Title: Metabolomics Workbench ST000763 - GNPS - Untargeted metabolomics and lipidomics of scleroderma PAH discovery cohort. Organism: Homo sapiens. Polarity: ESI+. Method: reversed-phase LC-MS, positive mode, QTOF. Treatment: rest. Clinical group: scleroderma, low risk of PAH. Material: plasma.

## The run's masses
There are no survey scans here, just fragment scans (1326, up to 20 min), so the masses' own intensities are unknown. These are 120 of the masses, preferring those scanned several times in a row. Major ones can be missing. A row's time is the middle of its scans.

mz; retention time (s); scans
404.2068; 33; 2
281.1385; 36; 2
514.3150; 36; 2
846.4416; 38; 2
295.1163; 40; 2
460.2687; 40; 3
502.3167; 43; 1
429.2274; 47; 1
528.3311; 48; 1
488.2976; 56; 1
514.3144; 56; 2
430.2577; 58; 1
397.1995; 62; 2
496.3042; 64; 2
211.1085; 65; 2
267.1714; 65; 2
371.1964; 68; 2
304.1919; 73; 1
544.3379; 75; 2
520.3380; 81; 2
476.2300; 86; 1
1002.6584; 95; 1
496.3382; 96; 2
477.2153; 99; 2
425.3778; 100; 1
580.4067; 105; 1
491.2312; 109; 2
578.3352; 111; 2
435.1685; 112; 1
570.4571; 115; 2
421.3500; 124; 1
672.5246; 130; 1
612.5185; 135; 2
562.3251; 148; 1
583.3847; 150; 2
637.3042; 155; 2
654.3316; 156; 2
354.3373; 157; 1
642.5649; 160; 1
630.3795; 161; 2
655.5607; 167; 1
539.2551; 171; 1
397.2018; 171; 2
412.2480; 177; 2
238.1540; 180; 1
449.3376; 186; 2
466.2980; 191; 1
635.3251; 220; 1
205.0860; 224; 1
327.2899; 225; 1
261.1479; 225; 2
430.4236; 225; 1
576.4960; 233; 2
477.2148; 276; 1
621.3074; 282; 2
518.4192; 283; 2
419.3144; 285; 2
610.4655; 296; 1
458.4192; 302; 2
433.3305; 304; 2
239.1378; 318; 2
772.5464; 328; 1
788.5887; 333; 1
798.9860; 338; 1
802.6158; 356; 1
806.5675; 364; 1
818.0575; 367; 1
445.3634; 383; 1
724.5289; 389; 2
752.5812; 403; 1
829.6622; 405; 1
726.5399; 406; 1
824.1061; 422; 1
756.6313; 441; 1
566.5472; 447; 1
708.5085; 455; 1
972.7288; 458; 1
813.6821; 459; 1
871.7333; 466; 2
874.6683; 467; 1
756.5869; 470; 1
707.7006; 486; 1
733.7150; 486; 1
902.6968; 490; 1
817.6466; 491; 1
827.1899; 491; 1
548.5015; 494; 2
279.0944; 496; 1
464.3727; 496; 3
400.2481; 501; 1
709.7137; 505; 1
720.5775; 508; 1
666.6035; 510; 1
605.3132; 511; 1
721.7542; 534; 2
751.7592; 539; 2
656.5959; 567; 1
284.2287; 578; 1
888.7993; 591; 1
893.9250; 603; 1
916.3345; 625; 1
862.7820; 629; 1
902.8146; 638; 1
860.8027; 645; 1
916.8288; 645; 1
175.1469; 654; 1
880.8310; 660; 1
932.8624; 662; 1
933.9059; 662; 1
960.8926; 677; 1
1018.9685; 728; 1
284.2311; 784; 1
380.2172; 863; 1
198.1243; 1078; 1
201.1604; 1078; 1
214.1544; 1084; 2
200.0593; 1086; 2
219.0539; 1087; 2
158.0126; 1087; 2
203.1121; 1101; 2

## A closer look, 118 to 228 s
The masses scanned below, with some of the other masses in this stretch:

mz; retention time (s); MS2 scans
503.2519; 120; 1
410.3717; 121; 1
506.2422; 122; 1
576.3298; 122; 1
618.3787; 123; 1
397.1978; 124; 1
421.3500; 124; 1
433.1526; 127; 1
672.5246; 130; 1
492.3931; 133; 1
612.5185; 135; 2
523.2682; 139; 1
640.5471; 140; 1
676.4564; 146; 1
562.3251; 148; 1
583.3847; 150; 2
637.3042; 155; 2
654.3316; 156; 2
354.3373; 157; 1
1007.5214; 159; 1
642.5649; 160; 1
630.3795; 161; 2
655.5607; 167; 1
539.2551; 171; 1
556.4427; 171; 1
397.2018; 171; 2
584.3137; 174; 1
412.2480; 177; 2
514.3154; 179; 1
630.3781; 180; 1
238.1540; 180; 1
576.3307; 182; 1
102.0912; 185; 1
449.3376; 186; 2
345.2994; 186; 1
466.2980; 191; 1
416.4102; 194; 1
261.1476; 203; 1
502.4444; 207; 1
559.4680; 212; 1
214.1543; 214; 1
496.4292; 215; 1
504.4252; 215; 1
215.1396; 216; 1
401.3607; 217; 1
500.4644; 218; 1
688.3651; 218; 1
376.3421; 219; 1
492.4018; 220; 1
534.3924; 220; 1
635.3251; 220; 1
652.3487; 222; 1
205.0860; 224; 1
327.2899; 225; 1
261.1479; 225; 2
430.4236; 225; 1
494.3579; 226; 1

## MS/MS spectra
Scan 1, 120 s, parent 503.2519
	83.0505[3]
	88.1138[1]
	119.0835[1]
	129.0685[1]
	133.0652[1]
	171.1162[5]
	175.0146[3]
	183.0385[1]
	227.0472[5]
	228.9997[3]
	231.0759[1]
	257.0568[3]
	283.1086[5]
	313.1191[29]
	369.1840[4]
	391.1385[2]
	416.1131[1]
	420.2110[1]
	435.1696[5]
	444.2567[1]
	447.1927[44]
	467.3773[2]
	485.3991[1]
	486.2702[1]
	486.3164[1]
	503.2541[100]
Losses from the precursor: C4H8 to 447.1927. Fragments with one fitting formula: 171.1162 C13H15+.

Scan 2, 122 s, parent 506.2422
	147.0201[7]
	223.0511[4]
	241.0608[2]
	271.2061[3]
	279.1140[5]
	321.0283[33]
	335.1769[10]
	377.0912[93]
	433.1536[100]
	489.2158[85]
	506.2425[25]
Likely formula C23H38O7P2 ([M+NH4]+, ion C23H42NO7P2+). Confidence 0.81.
Chance of each structure for C23H38O7P2 [M+NH4]+:
- CC(C)(C)c1cc(C(C)(C)C)c(OP2OCC3(CO2)COP(=O)(O)OC3)c(C(C)(C)C)c1 (in silico), p=0.18
- not listed, p=0.82
Annotated peaks:
- 147.0201: C5H8O3P+
- 279.1140: C15H20O3P+
- 321.0283: C11H15O7P2+
- 377.0912: C15H23O7P2+
- 433.1536: C19H31O7P2+ loss of C4H11N
- 489.2158: C23H39O7P2+ loss of NH3
- 506.2425: precursor

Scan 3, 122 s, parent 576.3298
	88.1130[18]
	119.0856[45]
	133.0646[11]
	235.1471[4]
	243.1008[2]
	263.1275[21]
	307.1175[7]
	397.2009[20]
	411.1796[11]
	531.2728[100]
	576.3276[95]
Losses from the precursor: C2H7N to 531.2728. Fragments with one fitting formula: 119.0856 C9H11+, 88.1130 C5H14N+. Ranked ion formulas (unconfirmed): C35H46NO6+, score 0.47; C28H51NO9P+, score 0.12.

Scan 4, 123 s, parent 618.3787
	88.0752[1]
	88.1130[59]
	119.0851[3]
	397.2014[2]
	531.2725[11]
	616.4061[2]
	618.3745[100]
Fragments with one fitting formula: 88.1130 C5H14N+. Ranked ion formulas (unconfirmed): C38H52NO6+, score 0.14.

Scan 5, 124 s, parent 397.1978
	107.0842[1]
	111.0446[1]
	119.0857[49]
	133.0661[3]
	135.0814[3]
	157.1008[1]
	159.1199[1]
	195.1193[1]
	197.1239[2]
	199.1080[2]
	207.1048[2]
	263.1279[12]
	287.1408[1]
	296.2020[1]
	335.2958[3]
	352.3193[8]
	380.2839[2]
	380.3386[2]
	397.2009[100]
Fragments with one fitting formula: 135.0814 C9H11O+, 119.0857 C9H11+.

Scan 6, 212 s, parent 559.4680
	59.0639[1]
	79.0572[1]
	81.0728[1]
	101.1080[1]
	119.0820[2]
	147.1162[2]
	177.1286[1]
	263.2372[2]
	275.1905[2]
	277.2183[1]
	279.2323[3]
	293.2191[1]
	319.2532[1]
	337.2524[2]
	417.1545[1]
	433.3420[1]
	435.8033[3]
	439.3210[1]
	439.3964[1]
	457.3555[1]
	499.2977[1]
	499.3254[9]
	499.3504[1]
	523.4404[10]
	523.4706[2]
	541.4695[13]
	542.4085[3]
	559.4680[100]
Fragments with one fitting formula: 147.1162 C11H15+, 101.1080 C5H13N2+.

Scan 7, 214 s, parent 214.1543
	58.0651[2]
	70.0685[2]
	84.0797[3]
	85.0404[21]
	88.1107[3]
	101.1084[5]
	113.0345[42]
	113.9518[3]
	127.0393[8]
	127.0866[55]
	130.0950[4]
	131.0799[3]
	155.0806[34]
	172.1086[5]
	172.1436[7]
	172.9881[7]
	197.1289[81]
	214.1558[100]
Best ion formula, uncertain: C10H20N3O2+. Confidence 0.74.
Annotated peaks:
- 85.0404: C3H5N2O+
- 113.0345: C4H5N2O2+
- 127.0866: C6H11N2O+ loss of C4H9NO
- 155.0806: C7H11N2O2+ loss of C3H9N
- 172.1086: C7H14N3O2+ loss of C3H6
- 172.1436: C8H18N3O+ loss of C2H2O
- 197.1289: C10H17N2O2+ loss of NH3
- 214.1558: precursor

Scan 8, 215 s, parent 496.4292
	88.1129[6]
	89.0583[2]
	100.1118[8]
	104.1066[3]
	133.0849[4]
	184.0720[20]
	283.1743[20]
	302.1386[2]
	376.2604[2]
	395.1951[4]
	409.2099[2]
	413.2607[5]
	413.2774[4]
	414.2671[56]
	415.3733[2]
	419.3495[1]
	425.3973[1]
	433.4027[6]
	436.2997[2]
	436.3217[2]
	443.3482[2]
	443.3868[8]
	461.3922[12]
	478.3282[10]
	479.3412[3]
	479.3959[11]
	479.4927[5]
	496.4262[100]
Losses from the precursor: H2O + NH3 to 461.3922. Fragments with one fitting formula: 100.1118 C6H14N+, 88.1129 C5H14N+.

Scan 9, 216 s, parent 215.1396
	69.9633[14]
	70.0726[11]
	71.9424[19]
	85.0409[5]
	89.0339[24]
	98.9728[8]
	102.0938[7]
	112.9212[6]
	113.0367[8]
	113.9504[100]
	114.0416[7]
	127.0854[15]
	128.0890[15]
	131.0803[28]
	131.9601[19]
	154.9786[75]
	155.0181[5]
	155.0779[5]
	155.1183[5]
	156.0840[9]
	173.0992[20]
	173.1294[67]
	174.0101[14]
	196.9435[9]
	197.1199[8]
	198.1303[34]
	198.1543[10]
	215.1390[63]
Best ion formula, uncertain: C10H19N2O3+. This ion alone may not settle the call. Some main peaks are unassigned, so the spectrum may be mixed.

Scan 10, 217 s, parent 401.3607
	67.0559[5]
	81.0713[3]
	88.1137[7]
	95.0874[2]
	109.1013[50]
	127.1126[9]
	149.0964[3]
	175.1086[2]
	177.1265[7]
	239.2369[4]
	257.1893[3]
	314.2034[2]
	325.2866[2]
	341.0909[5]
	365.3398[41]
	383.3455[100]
Losses from the precursor: 2 H2O to 365.3398. Fragments with one fitting formula: 127.1126 C8H15O+, 109.1013 C8H13+.

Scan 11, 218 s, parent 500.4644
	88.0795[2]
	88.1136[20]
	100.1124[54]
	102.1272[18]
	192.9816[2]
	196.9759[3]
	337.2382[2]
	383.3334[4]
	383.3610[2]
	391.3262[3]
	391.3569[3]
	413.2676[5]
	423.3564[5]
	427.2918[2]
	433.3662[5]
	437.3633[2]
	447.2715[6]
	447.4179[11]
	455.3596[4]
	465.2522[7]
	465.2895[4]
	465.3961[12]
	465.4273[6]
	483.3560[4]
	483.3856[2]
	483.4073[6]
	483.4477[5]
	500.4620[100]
Losses from the precursor: H2O + NH3 to 465.4273. Fragments with one fitting formula: 102.1272 C6H16N+, 100.1124 C6H14N+.

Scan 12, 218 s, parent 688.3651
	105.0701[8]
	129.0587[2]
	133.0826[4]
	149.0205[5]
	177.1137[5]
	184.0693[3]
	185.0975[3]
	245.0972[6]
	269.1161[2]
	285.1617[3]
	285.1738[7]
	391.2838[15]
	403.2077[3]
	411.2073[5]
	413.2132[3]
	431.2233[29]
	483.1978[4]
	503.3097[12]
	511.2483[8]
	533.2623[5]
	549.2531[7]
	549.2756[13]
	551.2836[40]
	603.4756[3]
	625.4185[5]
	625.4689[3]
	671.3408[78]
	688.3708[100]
Losses from the precursor: NH3 to 671.3408. Fragments with one fitting formula: 105.0701 C8H9+.

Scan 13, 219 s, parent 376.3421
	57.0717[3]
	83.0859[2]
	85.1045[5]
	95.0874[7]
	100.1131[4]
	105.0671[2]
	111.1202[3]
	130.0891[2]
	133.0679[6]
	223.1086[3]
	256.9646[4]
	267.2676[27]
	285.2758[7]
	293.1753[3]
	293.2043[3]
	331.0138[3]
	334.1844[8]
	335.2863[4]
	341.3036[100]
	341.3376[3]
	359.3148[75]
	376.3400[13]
A weak lead: MG 18:0, C21H42O4, [M+NH4]+. This scan alone may not settle the call. Confidence 0.59.
Annotated peaks:
- 267.2676: C18H35O+
- 341.3036: C21H41O3+ loss of H2O + NH3
- 359.3148: C21H43O4+ loss of NH3
- 376.3400: precursor

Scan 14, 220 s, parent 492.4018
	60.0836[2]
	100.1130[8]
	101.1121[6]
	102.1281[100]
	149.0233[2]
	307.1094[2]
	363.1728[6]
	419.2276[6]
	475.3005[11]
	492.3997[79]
Fragments with one fitting formula: 102.1281 C6H16N+, 100.1130 C6H14N+. Ranked ion formulas (unconfirmed): C30H54NO4+, score 0.46.

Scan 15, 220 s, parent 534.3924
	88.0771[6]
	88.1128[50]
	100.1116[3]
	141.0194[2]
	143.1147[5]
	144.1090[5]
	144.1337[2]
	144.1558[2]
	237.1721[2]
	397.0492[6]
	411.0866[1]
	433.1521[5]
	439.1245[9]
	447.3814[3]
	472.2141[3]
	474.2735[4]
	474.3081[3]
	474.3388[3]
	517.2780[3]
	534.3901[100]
Fragments with one fitting formula: 100.1116 C6H14N+, 88.1128 C5H14N+.

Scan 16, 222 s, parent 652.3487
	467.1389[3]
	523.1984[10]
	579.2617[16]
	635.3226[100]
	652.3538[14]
Best ion formula, uncertain: C34H56NO7P2+.

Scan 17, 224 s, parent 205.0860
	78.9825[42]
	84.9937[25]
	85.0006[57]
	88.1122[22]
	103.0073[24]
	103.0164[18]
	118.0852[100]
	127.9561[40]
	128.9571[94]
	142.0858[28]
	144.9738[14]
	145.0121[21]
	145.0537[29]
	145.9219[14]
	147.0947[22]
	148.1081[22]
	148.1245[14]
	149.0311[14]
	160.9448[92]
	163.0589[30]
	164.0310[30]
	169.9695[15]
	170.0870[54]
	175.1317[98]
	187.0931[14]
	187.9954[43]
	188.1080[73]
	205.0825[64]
Fragments with one fitting formula: 88.1122 C5H14N+.

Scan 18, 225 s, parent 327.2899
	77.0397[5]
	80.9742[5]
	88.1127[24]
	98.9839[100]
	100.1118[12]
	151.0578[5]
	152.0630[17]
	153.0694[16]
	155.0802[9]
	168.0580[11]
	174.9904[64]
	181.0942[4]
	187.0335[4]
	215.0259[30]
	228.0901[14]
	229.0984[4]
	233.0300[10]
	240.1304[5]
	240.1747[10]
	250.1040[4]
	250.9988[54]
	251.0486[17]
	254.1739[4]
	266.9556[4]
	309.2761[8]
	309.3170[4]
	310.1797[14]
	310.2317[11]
Fragments with one fitting formula: 100.1118 C6H14N+, 88.1127 C5H14N+.

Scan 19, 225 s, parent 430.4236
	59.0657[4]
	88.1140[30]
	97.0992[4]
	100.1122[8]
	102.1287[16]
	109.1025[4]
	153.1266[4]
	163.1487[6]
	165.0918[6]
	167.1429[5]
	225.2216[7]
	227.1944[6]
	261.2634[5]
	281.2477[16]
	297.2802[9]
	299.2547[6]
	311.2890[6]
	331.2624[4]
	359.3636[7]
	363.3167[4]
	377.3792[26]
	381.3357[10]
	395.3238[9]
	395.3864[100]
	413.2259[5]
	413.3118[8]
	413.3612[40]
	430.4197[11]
Best ion formula, uncertain: C26H56NO3+. Confidence 0.55.
Annotated peaks:
- 100.1122: C6H14N+
- 102.1287: C6H16N+
- 153.1266: C10H17O+
- 163.1487: C12H19+
- 167.1429: C11H19O+
- 225.2216: C15H29O+
- 377.3792: C26H49O+ loss of 2 H2O + NH3
- 395.3864: C26H51O2+ loss of H2O + NH3

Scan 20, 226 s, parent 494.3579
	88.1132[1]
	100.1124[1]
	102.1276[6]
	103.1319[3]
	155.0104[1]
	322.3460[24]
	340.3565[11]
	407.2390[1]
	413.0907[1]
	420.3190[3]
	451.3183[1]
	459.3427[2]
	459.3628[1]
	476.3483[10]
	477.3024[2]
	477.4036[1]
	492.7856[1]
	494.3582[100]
Probably LPE O-20:1, C25H52NO6P, as [M+H]+. Confidence 0.88.
Annotated peaks:
- 100.1124: C6H14N+
- 102.1276: C6H16N+
- 322.3460: C22H44N+
- 340.3565: C22H46NO+
- 476.3483: C25H51NO5P+ loss of H2O
- 494.3582: precursor

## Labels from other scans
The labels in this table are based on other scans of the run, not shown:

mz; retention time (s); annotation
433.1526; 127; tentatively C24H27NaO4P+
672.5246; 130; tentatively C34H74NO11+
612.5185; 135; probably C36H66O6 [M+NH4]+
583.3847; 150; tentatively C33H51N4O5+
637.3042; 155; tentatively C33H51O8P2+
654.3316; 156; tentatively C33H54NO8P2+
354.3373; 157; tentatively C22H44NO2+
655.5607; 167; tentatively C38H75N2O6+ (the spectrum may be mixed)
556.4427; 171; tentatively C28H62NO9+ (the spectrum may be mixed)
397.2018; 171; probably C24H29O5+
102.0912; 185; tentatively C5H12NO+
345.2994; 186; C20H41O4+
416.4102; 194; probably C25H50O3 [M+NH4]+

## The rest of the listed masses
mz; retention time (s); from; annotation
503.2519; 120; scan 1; unassigned
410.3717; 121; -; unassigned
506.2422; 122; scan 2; probably C23H38O7P2 [M+NH4]+
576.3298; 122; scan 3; unassigned
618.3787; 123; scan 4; unassigned
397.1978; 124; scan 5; unassigned
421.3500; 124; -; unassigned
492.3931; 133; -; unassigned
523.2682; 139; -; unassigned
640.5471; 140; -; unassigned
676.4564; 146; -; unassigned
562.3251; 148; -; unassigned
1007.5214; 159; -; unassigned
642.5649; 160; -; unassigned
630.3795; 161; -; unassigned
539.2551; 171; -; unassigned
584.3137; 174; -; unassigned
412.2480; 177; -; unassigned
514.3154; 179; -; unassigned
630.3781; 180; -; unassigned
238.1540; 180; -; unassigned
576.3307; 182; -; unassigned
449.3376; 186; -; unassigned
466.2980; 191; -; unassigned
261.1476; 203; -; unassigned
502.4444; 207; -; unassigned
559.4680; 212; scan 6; unassigned
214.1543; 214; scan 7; tentatively C10H20N3O2+
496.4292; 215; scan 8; unassigned
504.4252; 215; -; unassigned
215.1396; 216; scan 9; tentatively C10H19N2O3+ (the spectrum may be mixed)
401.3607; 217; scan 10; unassigned
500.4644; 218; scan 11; unassigned
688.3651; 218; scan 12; unassigned
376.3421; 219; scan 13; tentatively MG 18:0, C21H42O4 [M+NH4]+
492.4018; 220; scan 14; unassigned
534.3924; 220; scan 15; unassigned
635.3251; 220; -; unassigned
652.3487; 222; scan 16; tentatively C34H56NO7P2+
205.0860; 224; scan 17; unassigned
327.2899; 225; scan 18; unassigned
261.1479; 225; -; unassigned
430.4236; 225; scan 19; tentatively C26H56NO3+
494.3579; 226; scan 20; likely LPE O-20:1, C25H52NO6P [M+H]+